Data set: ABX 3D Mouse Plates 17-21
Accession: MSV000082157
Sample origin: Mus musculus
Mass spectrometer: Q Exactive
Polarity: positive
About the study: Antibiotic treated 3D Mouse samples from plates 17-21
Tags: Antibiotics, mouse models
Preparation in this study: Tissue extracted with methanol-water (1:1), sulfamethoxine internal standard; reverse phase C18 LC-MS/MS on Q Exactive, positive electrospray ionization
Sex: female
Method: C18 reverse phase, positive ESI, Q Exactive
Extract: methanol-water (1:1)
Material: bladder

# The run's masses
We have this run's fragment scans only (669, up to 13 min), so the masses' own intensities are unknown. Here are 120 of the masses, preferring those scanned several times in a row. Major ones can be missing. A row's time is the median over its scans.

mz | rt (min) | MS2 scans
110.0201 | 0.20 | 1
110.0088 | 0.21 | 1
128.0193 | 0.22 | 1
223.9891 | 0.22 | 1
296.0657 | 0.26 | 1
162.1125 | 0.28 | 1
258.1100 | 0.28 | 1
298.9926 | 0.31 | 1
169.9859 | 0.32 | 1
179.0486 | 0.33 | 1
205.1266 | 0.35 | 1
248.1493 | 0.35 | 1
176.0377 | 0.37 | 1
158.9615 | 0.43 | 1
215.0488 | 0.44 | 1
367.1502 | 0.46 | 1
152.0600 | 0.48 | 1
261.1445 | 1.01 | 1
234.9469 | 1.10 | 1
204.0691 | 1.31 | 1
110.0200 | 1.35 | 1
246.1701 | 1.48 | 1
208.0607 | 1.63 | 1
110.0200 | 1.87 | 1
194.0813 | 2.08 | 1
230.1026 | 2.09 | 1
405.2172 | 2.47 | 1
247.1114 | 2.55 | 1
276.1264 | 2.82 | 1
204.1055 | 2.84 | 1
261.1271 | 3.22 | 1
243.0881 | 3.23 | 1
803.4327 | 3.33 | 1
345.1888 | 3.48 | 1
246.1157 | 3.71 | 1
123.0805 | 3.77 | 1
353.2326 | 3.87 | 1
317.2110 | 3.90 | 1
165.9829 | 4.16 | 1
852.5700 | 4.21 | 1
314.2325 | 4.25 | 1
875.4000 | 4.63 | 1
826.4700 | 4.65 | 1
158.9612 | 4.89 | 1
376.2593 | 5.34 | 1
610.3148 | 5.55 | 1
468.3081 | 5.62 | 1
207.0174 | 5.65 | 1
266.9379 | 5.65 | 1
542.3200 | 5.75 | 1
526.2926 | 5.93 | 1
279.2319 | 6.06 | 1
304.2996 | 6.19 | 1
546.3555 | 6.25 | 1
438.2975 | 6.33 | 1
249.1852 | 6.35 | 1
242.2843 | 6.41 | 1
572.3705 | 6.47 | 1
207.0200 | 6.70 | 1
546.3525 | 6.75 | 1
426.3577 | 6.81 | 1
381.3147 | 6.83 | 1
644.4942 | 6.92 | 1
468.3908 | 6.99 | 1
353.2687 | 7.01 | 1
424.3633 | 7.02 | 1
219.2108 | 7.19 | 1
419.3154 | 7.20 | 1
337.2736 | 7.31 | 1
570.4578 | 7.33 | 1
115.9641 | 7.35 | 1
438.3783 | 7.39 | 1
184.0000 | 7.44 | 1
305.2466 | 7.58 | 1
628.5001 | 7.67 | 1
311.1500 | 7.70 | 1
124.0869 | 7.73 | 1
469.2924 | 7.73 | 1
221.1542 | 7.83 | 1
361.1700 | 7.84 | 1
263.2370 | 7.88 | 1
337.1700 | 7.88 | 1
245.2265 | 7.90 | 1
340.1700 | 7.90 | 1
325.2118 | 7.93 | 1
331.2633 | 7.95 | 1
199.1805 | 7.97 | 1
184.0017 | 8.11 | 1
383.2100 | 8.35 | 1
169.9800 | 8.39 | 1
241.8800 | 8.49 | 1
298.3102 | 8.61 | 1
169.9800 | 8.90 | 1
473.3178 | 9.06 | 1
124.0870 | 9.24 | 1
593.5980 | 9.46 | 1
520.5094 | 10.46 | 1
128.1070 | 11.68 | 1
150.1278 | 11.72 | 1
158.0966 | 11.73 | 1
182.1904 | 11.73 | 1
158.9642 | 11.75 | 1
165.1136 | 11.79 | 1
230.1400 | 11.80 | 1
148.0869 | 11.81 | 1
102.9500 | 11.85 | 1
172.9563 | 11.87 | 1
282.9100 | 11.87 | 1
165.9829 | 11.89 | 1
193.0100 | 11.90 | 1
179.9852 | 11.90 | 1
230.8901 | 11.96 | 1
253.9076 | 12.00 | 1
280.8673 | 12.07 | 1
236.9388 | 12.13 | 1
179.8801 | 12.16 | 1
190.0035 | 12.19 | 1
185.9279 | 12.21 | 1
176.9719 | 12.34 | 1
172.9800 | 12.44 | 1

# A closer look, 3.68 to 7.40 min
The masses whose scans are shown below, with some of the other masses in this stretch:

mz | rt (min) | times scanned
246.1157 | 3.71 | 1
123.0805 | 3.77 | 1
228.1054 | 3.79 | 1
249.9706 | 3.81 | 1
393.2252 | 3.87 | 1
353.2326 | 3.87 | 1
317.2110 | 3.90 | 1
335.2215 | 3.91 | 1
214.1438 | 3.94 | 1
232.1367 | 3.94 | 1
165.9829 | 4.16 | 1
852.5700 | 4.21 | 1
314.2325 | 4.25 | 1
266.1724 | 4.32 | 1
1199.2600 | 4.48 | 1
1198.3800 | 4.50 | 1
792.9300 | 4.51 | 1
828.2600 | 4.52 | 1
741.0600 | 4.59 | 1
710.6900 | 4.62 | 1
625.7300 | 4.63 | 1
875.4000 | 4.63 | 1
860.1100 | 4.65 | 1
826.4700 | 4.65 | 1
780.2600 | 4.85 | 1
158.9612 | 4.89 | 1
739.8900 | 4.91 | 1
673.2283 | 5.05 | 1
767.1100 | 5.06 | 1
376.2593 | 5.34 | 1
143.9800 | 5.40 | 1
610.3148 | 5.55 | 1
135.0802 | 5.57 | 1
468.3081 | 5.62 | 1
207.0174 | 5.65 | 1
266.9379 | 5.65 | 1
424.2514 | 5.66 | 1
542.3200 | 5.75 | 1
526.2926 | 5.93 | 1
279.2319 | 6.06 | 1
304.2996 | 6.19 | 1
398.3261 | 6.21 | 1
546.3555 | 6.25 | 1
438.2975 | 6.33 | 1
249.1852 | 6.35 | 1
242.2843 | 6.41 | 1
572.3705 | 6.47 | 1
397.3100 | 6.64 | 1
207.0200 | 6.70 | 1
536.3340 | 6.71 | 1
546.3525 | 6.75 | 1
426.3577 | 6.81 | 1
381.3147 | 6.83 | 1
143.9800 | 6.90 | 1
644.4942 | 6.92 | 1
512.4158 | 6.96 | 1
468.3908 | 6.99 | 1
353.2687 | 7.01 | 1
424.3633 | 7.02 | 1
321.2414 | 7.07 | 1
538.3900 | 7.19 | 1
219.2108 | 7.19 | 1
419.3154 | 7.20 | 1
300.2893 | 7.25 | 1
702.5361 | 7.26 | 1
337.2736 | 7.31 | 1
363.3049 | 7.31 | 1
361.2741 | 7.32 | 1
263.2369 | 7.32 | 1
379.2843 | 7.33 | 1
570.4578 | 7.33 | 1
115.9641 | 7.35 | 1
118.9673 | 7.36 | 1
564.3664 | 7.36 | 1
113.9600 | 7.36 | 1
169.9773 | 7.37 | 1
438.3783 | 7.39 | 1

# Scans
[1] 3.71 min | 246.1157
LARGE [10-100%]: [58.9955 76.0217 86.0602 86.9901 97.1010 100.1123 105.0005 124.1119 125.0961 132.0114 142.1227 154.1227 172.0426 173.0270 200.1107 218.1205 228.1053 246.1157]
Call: Ion formula C11H20NO3S+; adduct and structure open. Estimated probability 0.98.
Fragment ions: 58.9955 = C2H3S+; 76.0217 = C2H6NS+; 86.0602 = C4H8NO+; 86.9901 = C3H3OS+; 97.1010 = C7H13+; 100.1123 = C6H14N+; 105.0005 = C3H5O2S+; 124.1119 = C8H14N+; 125.0961 = C8H13O+; 132.0114 = C4H6NO2S+; 142.1227 = C8H16NO+; 154.1227 = C9H16NO+ (loss of C2H4O2S); 172.0426 = C7H10NO2S+ (loss of C4H10O); 173.0270 = C7H9O3S+ (loss of C4H11N); 200.1107 = C10H18NOS+ (loss of CH2O2); 218.1205 = C10H20NO2S+ (loss of CO); 228.1053 = C11H18NO2S+ (loss of H2O); 246.1157 = C11H20NO3S+ (precursor)

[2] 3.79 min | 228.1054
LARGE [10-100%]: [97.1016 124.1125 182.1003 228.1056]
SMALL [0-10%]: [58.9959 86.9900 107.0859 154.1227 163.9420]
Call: Ion formula C11H18NO2S+; adduct and structure open. Estimated probability 0.99.
Fragment ions: 58.9959 = C2H3S+; 86.9900 = C3H3OS+; 97.1016 = C7H13+; 107.0859 = C8H11+; 124.1125 = C8H14N+; 154.1227 = C9H16NO+ (loss of C2H2OS); 182.1003 = C10H16NS+ (loss of CH2O2); 228.1056 = C11H18NO2S+ (precursor)
Chance of each structure for C11H17NO2S [M+H]+: 0.24 CC1CCC(C2=NC(C(=O)O)CS2)CC1; 0.14 CC1CCCCC1C1=NC(C(=O)O)CS1; 0.08 O=C(O)C1CSC(CC2CCCCC2)=N1; 0.54 other

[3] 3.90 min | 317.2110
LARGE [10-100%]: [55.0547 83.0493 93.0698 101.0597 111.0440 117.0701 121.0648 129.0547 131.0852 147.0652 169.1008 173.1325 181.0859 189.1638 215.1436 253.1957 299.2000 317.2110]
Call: Ion formula C20H29O3+; adduct and structure open. Estimated probability 1.00.
Fragment ions: 55.0547 = C4H7+; 83.0493 = C5H7O+; 93.0698 = C7H9+; 101.0597 = C5H9O2+; 111.0440 = C6H7O2+; 117.0701 = C9H9+; 121.0648 = C8H9O+; 129.0547 = C6H9O3+; 131.0852 = C10H11+; 169.1008 = C13H13+; 173.1325 = C13H17+; 181.0859 = C10H13O3+; 189.1638 = C14H21+; 215.1436 = C15H19O+; 253.1957 = C19H25+ (loss of CH2O2 + H2O); 299.2000 = C20H27O2+ (loss of H2O); 317.2110 = C20H29O3+ (precursor)

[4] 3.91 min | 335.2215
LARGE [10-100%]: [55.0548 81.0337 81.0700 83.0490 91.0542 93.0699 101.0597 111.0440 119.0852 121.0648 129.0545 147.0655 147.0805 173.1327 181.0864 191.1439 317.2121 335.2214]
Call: Ion formula C20H31O4+; adduct and structure open. Estimated probability 1.00.
Fragment ions: 55.0548 = C4H7+; 81.0337 = C5H5O+; 81.0700 = C6H9+; 83.0490 = C5H7O+; 91.0542 = C7H7+; 93.0699 = C7H9+; 101.0597 = C5H9O2+; 111.0440 = C6H7O2+; 119.0852 = C9H11+; 121.0648 = C8H9O+; 129.0545 = C6H9O3+; 147.0655 = C6H11O4+; 147.0805 = C10H11O+; 173.1327 = C13H17+; 181.0864 = C10H13O3+; 191.1439 = C13H19O+; 317.2121 = C20H29O3+ (loss of H2O); 335.2214 = C20H31O4+ (precursor)
Chance of each structure: 0.25 PGI2, CCCCCC(O)C=CC1C(O)CC2OC(=CCCCC(=O)O)CC21 as [M+H-H2O]+; 0.08 6-keto-PGF1a, CCCCCC(O)C=CC1C(O)CC(O)C1CC(=O)CCCCC(=O)O as [M+H-2H2O]+; 0.67 other

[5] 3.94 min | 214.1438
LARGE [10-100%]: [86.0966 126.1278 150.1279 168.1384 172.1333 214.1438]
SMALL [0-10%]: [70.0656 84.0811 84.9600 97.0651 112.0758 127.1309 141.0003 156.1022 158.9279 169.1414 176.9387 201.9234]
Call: Ion C11H20NO3+, likely [M+H]+ of C11H19NO3; structure open. Estimated probability 0.97.
Fragment ions: 86.0966 = C5H12N+; 126.1278 = C8H16N+ (loss of C3H4O3); 150.1279 = C10H16N+ (loss of CH2O2 + H2O); 168.1384 = C10H18NO+ (loss of CH2O2); 172.1333 = C9H18NO2+ (loss of C2H2O); 214.1438 = C11H20NO3+ (precursor)
Chance of each structure for C11H19NO3 [M+H]+: 0.30 4-methyl-2-[[(Z)-4-oxopent-2-en-2-yl]amino]pentanoic acid, CC(=O)C=C(C)NC(CC(C)C)C(=O)O; 0.03 CCC(C)C(NC(C)=CC(C)=O)C(=O)O (in silico); 0.67 other

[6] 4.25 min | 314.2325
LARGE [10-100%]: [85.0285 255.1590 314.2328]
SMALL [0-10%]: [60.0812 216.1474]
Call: Ion formula C17H32NO4+; adduct and structure open. Estimated probability 1.00.
Fragment ions: 85.0285 = C4H5O2+; 255.1590 = C14H23O4+ (loss of C3H9N); 314.2328 = C17H32NO4+ (precursor)

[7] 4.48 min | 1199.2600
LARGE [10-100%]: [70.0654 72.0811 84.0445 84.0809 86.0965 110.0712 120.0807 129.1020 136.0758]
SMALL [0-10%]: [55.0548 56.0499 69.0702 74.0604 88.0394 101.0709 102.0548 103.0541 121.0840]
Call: Small ions: 136.0758 C8H10NO+, 129.1020 C6H13N2O+, 120.0807 C8H10N+, 110.0712 C5H8N3+, 103.0541 C8H7+, 102.0548 C4H8NO2+, 101.0709 C4H9N2O+, 86.0965 C5H12N+, 84.0809 C5H10N+, 84.0445 C4H6NO+, 74.0604 C3H8NO+, 72.0811 C4H10N+, 70.0654 C4H8N+, 69.0702 C5H9+, 56.0499 C3H6N+, 55.0548 C4H7+. Often a marker: 136.0758 (tyrosine immonium), 120.0807 (phenylalanine immonium), 110.0712 (histidine immonium); isomers are possible. Formula: undetermined. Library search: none.

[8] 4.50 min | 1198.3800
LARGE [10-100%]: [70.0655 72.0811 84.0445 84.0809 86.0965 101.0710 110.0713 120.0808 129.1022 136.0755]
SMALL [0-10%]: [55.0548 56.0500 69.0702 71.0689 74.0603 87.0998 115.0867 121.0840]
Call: Small ions: 136.0755 C8H10NO+, 129.1022 C6H13N2O+, 120.0808 C8H10N+, 110.0713 C5H8N3+, 101.0710 C4H9N2O+, 86.0965 C5H12N+, 84.0809 C5H10N+, 84.0445 C4H6NO+, 74.0603 C3H8NO+, 72.0811 C4H10N+, 70.0655 C4H8N+, 69.0702 C5H9+, 56.0500 C3H6N+, 55.0548 C4H7+. Often a marker: 136.0755 (tyrosine immonium), 120.0808 (phenylalanine immonium), 110.0713 (histidine immonium); isomers are possible. Formula: undetermined. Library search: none.

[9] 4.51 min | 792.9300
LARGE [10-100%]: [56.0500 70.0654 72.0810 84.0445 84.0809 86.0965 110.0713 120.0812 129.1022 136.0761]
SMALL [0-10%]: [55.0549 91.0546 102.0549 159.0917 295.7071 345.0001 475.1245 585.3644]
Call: Small ions: 159.0917 C10H11N2+, 136.0761 C8H10NO+, 129.1022 C6H13N2O+, 120.0812 C8H10N+, 110.0713 C5H8N3+, 102.0549 C4H8NO2+, 91.0546 C7H7+, 86.0965 C5H12N+, 84.0809 C5H10N+, 84.0445 C4H6NO+, 72.0810 C4H10N+, 70.0654 C4H8N+, 56.0500 C3H6N+. Often a marker: 136.0761 (tyrosine immonium), 120.0812 (phenylalanine immonium), 110.0713 (histidine immonium); isomers are possible. Formula: undetermined. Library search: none.

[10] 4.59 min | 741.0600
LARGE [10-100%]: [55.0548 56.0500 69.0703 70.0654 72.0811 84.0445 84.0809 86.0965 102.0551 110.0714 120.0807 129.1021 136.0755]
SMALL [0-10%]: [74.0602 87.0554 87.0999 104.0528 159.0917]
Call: Small ions: 159.0917 C10H11N2+, 136.0755 C8H10NO+, 129.1021 C6H13N2O+, 120.0807 C8H10N+, 110.0714 C5H8N3+, 102.0551 C4H8NO2+, 87.0554 C3H7N2O+, 86.0965 C5H12N+, 84.0809 C5H10N+, 84.0445 C4H6NO+, 72.0811 C4H10N+, 70.0654 C4H8N+, 69.0703 C5H9+, 56.0500 C3H6N+, 55.0548 C4H7+. Often a marker: 136.0755 (tyrosine immonium), 120.0807 (phenylalanine immonium), 110.0714 (histidine immonium); isomers are possible. Formula: undetermined. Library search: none.

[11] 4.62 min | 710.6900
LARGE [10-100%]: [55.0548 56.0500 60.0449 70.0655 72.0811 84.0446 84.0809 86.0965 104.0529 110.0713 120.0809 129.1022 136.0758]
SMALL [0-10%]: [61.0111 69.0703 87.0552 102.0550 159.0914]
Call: Small ions: 159.0914 C10H11N2+, 136.0758 C8H10NO+, 129.1022 C6H13N2O+, 120.0809 C8H10N+, 110.0713 C5H8N3+, 102.0550 C4H8NO2+, 87.0552 C3H7N2O+, 86.0965 C5H12N+, 84.0809 C5H10N+, 84.0446 C4H6NO+, 72.0811 C4H10N+, 70.0655 C4H8N+, 69.0703 C5H9+, 60.0449 C2H6NO+, 56.0500 C3H6N+, 55.0548 C4H7+. Often a marker: 136.0758 (tyrosine immonium), 120.0809 (phenylalanine immonium), 110.0713 (histidine immonium); isomers are possible. Formula: undetermined. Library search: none.

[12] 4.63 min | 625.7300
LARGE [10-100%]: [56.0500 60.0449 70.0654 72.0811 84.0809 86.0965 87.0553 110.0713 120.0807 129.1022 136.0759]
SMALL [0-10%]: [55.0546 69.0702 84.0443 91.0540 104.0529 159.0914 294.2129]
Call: Small ions: 159.0914 C10H11N2+, 136.0759 C8H10NO+, 129.1022 C6H13N2O+, 120.0807 C8H10N+, 110.0713 C5H8N3+, 91.0540 C7H7+, 87.0553 C3H7N2O+, 86.0965 C5H12N+, 84.0809 C5H10N+, 84.0443 C4H6NO+, 72.0811 C4H10N+, 70.0654 C4H8N+, 60.0449 C2H6NO+, 56.0500 C3H6N+, 55.0546 C4H7+. Often a marker: 136.0759 (tyrosine immonium), 120.0807 (phenylalanine immonium), 110.0713 (histidine immonium); isomers are possible. Formula: undetermined. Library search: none.

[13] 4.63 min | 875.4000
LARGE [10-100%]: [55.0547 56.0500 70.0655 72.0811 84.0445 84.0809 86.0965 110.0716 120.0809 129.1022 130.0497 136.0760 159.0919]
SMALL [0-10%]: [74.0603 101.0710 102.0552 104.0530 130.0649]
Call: Small ions: 159.0919 C10H11N2+, 136.0760 C8H10NO+, 130.0649 C9H8N+, 130.0497 C5H8NO3+, 129.1022 C6H13N2O+, 120.0809 C8H10N+, 110.0716 C5H8N3+, 102.0552 C4H8NO2+, 101.0710 C4H9N2O+, 86.0965 C5H12N+, 84.0809 C5H10N+, 84.0445 C4H6NO+, 74.0603 C3H8NO+, 72.0811 C4H10N+, 70.0655 C4H8N+, 56.0500 C3H6N+, 55.0547 C4H7+. Often a marker: 159.0919 (tryptophan immonium), 136.0760 (tyrosine immonium), 120.0809 (phenylalanine immonium); isomers are possible. Formula: undetermined. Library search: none.

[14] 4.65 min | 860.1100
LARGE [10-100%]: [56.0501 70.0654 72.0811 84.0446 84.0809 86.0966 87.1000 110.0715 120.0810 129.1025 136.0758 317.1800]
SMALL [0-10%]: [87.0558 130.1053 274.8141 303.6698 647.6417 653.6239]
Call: Small ions: 136.0758 C8H10NO+, 129.1025 C6H13N2O+, 120.0810 C8H10N+, 110.0715 C5H8N3+, 87.0558 C3H7N2O+, 86.0966 C5H12N+, 84.0809 C5H10N+, 84.0446 C4H6NO+, 72.0811 C4H10N+, 70.0654 C4H8N+. Often a marker: 136.0758 (tyrosine immonium), 120.0810 (phenylalanine immonium), 110.0715 (histidine immonium); isomers are possible. Formula: undetermined. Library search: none.

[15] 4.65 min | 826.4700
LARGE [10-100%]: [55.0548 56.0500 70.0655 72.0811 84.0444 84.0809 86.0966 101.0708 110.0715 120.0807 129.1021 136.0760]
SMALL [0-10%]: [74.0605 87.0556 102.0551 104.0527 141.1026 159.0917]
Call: Small ions: 159.0917 C10H11N2+, 136.0760 C8H10NO+, 129.1021 C6H13N2O+, 120.0807 C8H10N+, 110.0715 C5H8N3+, 102.0551 C4H8NO2+, 101.0708 C4H9N2O+, 87.0556 C3H7N2O+, 86.0966 C5H12N+, 84.0809 C5H10N+, 84.0444 C4H6NO+, 74.0605 C3H8NO+, 72.0811 C4H10N+, 70.0655 C4H8N+, 56.0500 C3H6N+, 55.0548 C4H7+. Often a marker: 136.0760 (tyrosine immonium), 120.0807 (phenylalanine immonium), 110.0715 (histidine immonium); isomers are possible. Formula: undetermined. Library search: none.

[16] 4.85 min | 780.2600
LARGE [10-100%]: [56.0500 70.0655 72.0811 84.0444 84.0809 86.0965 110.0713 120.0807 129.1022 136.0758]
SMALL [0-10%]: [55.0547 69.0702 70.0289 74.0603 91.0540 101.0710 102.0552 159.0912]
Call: Small ions: 159.0912 C10H11N2+, 136.0758 C8H10NO+, 129.1022 C6H13N2O+, 120.0807 C8H10N+, 110.0713 C5H8N3+, 102.0552 C4H8NO2+, 101.0710 C4H9N2O+, 91.0540 C7H7+, 86.0965 C5H12N+, 84.0809 C5H10N+, 84.0444 C4H6NO+, 74.0603 C3H8NO+, 72.0811 C4H10N+, 70.0655 C4H8N+, 69.0702 C5H9+, 56.0500 C3H6N+, 55.0547 C4H7+. Often a marker: 136.0758 (tyrosine immonium), 120.0807 (phenylalanine immonium), 110.0713 (histidine immonium); isomers are possible. Formula: undetermined. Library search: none.

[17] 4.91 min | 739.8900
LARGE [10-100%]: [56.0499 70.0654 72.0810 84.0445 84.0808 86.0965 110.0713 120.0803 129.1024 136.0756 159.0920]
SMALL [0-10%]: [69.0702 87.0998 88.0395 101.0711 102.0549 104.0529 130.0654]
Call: Small ions: 159.0920 C10H11N2+, 136.0756 C8H10NO+, 130.0654 C9H8N+, 129.1024 C6H13N2O+, 120.0803 C8H10N+, 110.0713 C5H8N3+, 102.0549 C4H8NO2+, 88.0395 C3H6NO2+, 86.0965 C5H12N+, 84.0808 C5H10N+, 84.0445 C4H6NO+, 72.0810 C4H10N+, 70.0654 C4H8N+, 56.0499 C3H6N+. Often a marker: 136.0756 (tyrosine immonium), 120.0803 (phenylalanine immonium), 110.0713 (histidine immonium); isomers are possible. Formula: undetermined. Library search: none.

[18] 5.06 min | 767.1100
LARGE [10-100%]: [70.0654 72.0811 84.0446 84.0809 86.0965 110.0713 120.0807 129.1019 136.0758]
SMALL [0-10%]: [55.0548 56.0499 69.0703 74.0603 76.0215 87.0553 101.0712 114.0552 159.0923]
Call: Small ions: 159.0923 C10H11N2+, 136.0758 C8H10NO+, 120.0807 C8H10N+, 110.0713 C5H8N3+, 87.0553 C3H7N2O+, 86.0965 C5H12N+, 84.0809 C5H10N+, 84.0446 C4H6NO+, 72.0811 C4H10N+, 70.0654 C4H8N+, 69.0703 C5H9+, 56.0499 C3H6N+, 55.0548 C4H7+. Often a marker: 136.0758 (tyrosine immonium), 120.0807 (phenylalanine immonium), 110.0713 (histidine immonium); isomers are possible. Formula: undetermined. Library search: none.

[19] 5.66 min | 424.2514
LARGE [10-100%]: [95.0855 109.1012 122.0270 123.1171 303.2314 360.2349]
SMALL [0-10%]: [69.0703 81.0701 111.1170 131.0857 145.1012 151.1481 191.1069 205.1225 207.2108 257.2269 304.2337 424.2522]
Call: Best ion formula, uncertain: C23H38NO4S+. Estimated probability 0.75.
Fragment ions: 69.0703 = C5H9+; 81.0701 = C6H9+; 95.0855 = C7H11+; 109.1012 = C8H13+; 122.0270 = C3H8NO2S+; 123.1171 = C9H15+; 131.0857 = C10H11+; 145.1012 = C11H13+; 191.1069 = C12H15O2+; 207.2108 = C15H27+; 257.2269 = C19H29+; 303.2314 = C20H31O2+; 360.2349 = C22H34NOS+ (loss of CH2O2 + H2O); 424.2522 = C23H38NO4S+ (precursor)

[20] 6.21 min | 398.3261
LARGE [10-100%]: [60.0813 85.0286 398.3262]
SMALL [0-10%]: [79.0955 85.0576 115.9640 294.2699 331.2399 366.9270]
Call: Ion formula C23H44NO4+; adduct and structure open. Estimated probability 1.00.
Fragment ions: 60.0813 = C3H10N+; 85.0286 = C4H5O2+; 398.3262 = C23H44NO4+ (precursor)

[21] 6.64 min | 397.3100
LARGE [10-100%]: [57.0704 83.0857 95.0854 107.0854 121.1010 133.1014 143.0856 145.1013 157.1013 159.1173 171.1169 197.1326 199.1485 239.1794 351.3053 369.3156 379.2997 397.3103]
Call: Ion formula C27H41O2+; adduct and structure open. Estimated probability 1.00.
Fragment ions: 57.0704 = C4H9+; 83.0857 = C6H11+; 95.0854 = C7H11+; 107.0854 = C8H11+; 121.1010 = C9H13+; 133.1014 = C10H13+; 143.0856 = C11H11+; 145.1013 = C11H13+; 157.1013 = C12H13+; 159.1173 = C12H15+; 171.1169 = C13H15+; 197.1326 = C15H17+; 199.1485 = C15H19+; 239.1794 = C18H23+; 351.3053 = C26H39+ (loss of CH2O2); 369.3156 = C26H41O+ (loss of CO); 379.2997 = C27H39O+ (loss of H2O); 397.3103 = C27H41O2+ (precursor)

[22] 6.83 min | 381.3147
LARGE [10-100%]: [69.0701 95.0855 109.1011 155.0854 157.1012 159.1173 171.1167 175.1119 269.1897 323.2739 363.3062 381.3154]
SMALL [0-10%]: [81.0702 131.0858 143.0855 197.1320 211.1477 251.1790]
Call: Ion formula C27H41O+; adduct and structure open. Estimated probability 1.00. Class: Steroids and steroid derivatives.
Fragment ions: 69.0701 = C5H9+; 81.0702 = C6H9+; 95.0855 = C7H11+; 109.1011 = C8H13+; 131.0858 = C10H11+; 143.0855 = C11H11+; 155.0854 = C12H11+; 157.1012 = C12H13+; 159.1173 = C12H15+; 171.1167 = C13H15+; 175.1119 = C12H15O+; 197.1320 = C15H17+; 211.1477 = C16H19+; 251.1790 = C19H23+; 269.1897 = C19H25O+; 323.2739 = C24H35+ (loss of C3H6O); 381.3154 = C27H41O+ (precursor)
Chance of each structure for C27H44O3 [M+H-2H2O]+: 0.17 1alpha,25-Dihydroxy-previtamin D3, CC1=C(C=CC2=CCCC3(C)C2CCC3C(C)CCCC(C)(C)O)CC(O)CC1O; 0.12 CC(CCCC(C)(C)O)C1CCC2C3=CC=C4CC(O)CC(O)C4(C)C3CCC21C; 0.03 DHCEO, CC(C)CCCC(C)C1CCC2C3=CC(=O)C4(O)CC(O)CCC4(C)C3CCC21C; 0.68 other

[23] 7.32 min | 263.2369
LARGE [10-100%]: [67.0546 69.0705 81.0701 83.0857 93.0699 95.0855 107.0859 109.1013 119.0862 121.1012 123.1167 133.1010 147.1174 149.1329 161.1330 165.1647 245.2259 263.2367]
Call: Ion formula C18H31O+; adduct and structure open. Estimated probability 1.00.
Fragment ions: 67.0546 = C5H7+; 69.0705 = C5H9+; 81.0701 = C6H9+; 83.0857 = C6H11+; 93.0699 = C7H9+; 95.0855 = C7H11+; 107.0859 = C8H11+; 109.1013 = C8H13+; 119.0862 = C9H11+; 121.1012 = C9H13+; 123.1167 = C9H15+; 133.1010 = C10H13+; 147.1174 = C11H15+; 149.1329 = C11H17+; 161.1330 = C12H17+; 165.1647 = C12H21+ (loss of C6H10O); 245.2259 = C18H29+ (loss of H2O); 263.2367 = C18H31O+ (precursor)

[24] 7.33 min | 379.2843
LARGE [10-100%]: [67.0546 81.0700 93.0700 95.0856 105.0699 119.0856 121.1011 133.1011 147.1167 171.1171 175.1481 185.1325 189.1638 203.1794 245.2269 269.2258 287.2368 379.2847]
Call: Ion C23H39O4+, likely [M+H]+ of C23H38O4; structure open. Estimated probability 0.99. Class: Glycerolipids.
Fragment ions: 67.0546 = C5H7+; 81.0700 = C6H9+; 93.0700 = C7H9+; 95.0856 = C7H11+; 105.0699 = C8H9+; 119.0856 = C9H11+; 121.1011 = C9H13+; 133.1011 = C10H13+; 147.1167 = C11H15+; 171.1171 = C13H15+; 175.1481 = C13H19+; 185.1325 = C14H17+; 189.1638 = C14H21+; 203.1794 = C15H23+; 245.2269 = C18H29+; 269.2258 = C20H29+; 287.2368 = C20H31O+ (loss of C3H8O3); 379.2847 = C23H39O4+ (precursor)

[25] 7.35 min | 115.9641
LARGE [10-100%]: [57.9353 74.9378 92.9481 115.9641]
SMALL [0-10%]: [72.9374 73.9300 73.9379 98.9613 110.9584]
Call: Reads as inorganic or metal-containing ion. Estimated probability 0.80.

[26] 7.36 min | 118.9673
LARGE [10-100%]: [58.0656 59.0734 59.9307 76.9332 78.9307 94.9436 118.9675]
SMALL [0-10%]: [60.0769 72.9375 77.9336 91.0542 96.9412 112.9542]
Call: Reads as inorganic or metal-containing ion. Estimated probability 0.80.

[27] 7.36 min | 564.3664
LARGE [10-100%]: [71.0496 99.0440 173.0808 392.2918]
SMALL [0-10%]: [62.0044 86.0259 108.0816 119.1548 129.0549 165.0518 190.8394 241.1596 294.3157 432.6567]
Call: Best ion formula, uncertain: C28H55NO8P+.
Fragment ions: 71.0496 = C4H7O+; 99.0440 = C5H7O2+; 108.0816 = C7H10N+; 129.0549 = C6H9O3+; 173.0808 = C8H13O4+; 241.1596 = C17H21O+; 294.3157 = C20H40N+; 392.2918 = C20H43NO4P+

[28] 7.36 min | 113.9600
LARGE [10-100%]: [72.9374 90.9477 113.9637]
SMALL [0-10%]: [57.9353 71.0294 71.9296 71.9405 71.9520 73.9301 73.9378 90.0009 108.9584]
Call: Reads as inorganic or metal-containing ion. Estimated probability 0.80.

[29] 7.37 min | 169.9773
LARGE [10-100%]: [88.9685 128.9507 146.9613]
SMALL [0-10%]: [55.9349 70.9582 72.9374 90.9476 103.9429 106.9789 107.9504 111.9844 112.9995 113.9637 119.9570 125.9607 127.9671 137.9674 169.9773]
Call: Reads as inorganic or metal-containing ion. Estimated probability 0.80.

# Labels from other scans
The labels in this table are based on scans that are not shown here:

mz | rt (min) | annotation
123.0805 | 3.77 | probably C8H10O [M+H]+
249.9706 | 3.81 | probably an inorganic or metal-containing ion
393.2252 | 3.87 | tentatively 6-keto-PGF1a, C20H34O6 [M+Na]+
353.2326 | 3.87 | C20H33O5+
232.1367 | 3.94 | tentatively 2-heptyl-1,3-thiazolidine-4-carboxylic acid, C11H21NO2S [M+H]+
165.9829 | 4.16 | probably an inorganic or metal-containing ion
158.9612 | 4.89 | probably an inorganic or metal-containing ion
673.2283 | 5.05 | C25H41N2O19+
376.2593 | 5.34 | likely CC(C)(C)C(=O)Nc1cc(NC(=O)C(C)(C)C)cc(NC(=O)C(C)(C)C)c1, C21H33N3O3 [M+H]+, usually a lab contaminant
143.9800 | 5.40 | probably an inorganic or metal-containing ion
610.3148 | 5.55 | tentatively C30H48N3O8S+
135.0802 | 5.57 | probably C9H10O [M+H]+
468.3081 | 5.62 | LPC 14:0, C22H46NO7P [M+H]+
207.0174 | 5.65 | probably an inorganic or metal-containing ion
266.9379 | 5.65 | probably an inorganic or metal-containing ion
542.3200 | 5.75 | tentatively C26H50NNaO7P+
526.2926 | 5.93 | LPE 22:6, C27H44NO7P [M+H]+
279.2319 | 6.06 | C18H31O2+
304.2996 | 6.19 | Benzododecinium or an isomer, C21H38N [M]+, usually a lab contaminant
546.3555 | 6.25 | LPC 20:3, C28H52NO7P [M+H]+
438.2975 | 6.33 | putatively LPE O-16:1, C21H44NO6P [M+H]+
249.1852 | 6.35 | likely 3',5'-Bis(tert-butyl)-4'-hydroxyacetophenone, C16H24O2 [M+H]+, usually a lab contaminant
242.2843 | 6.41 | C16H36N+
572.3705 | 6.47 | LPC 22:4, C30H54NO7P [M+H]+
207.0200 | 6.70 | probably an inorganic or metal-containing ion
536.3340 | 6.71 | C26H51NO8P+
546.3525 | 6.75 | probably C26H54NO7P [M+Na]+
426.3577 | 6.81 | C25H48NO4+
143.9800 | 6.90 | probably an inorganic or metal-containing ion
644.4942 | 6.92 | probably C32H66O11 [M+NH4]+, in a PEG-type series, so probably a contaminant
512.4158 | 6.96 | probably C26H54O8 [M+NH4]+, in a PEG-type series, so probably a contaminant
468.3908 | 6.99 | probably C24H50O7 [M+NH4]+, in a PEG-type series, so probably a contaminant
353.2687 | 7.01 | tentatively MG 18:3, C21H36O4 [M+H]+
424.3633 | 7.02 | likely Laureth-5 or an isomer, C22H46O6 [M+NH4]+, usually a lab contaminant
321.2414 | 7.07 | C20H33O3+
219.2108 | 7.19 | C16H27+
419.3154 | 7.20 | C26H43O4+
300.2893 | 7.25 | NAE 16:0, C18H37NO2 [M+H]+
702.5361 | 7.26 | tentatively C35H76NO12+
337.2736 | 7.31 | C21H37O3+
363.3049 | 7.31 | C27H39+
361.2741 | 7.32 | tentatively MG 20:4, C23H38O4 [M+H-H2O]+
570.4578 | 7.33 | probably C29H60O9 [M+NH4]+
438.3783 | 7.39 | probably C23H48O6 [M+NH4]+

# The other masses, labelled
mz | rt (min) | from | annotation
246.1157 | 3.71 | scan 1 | C11H20NO3S+
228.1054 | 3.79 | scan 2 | C11H18NO2S+
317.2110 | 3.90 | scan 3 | C20H29O3+
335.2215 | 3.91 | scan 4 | C20H31O4+
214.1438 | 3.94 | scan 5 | probably C11H19NO3 [M+H]+
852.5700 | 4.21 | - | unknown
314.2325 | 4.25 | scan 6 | C17H32NO4+
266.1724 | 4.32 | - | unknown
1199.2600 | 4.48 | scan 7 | unknown
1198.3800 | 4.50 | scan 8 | unknown
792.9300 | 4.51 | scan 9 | unknown
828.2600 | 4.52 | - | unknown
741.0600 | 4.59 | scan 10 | unknown
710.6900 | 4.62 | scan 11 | unknown
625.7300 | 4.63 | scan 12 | unknown
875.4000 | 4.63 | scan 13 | unknown
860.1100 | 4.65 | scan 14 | unknown
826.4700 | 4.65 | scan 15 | unknown
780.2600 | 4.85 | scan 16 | unknown
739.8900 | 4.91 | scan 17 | unknown
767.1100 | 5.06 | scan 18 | unknown
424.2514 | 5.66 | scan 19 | tentatively C23H38NO4S+
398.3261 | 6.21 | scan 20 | C23H44NO4+
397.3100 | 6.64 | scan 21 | C27H41O2+
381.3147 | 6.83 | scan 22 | C27H41O+
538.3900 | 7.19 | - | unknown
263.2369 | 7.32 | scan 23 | C18H31O+
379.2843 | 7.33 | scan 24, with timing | probably [M+H]+ of the molecule that gives 361.2741 (tentatively MG 20:4)
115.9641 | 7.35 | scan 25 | probably an inorganic or metal-containing ion
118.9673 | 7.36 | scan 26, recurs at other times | probably an inorganic or metal-containing ion (perhaps background, or a peak's tail)
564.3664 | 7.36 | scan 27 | tentatively C28H55NO8P+
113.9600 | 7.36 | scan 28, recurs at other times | probably an inorganic or metal-containing ion (perhaps background, or a peak's tail)
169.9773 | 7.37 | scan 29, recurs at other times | probably an inorganic or metal-containing ion (perhaps background, or a peak's tail)

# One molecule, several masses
- At 7.32 min, 2 masses probably come from one molecule, tentatively MG 20:4 (C23H38O4): 361.2741 [M+H-H2O]+ and 379.2843 [M+H]+.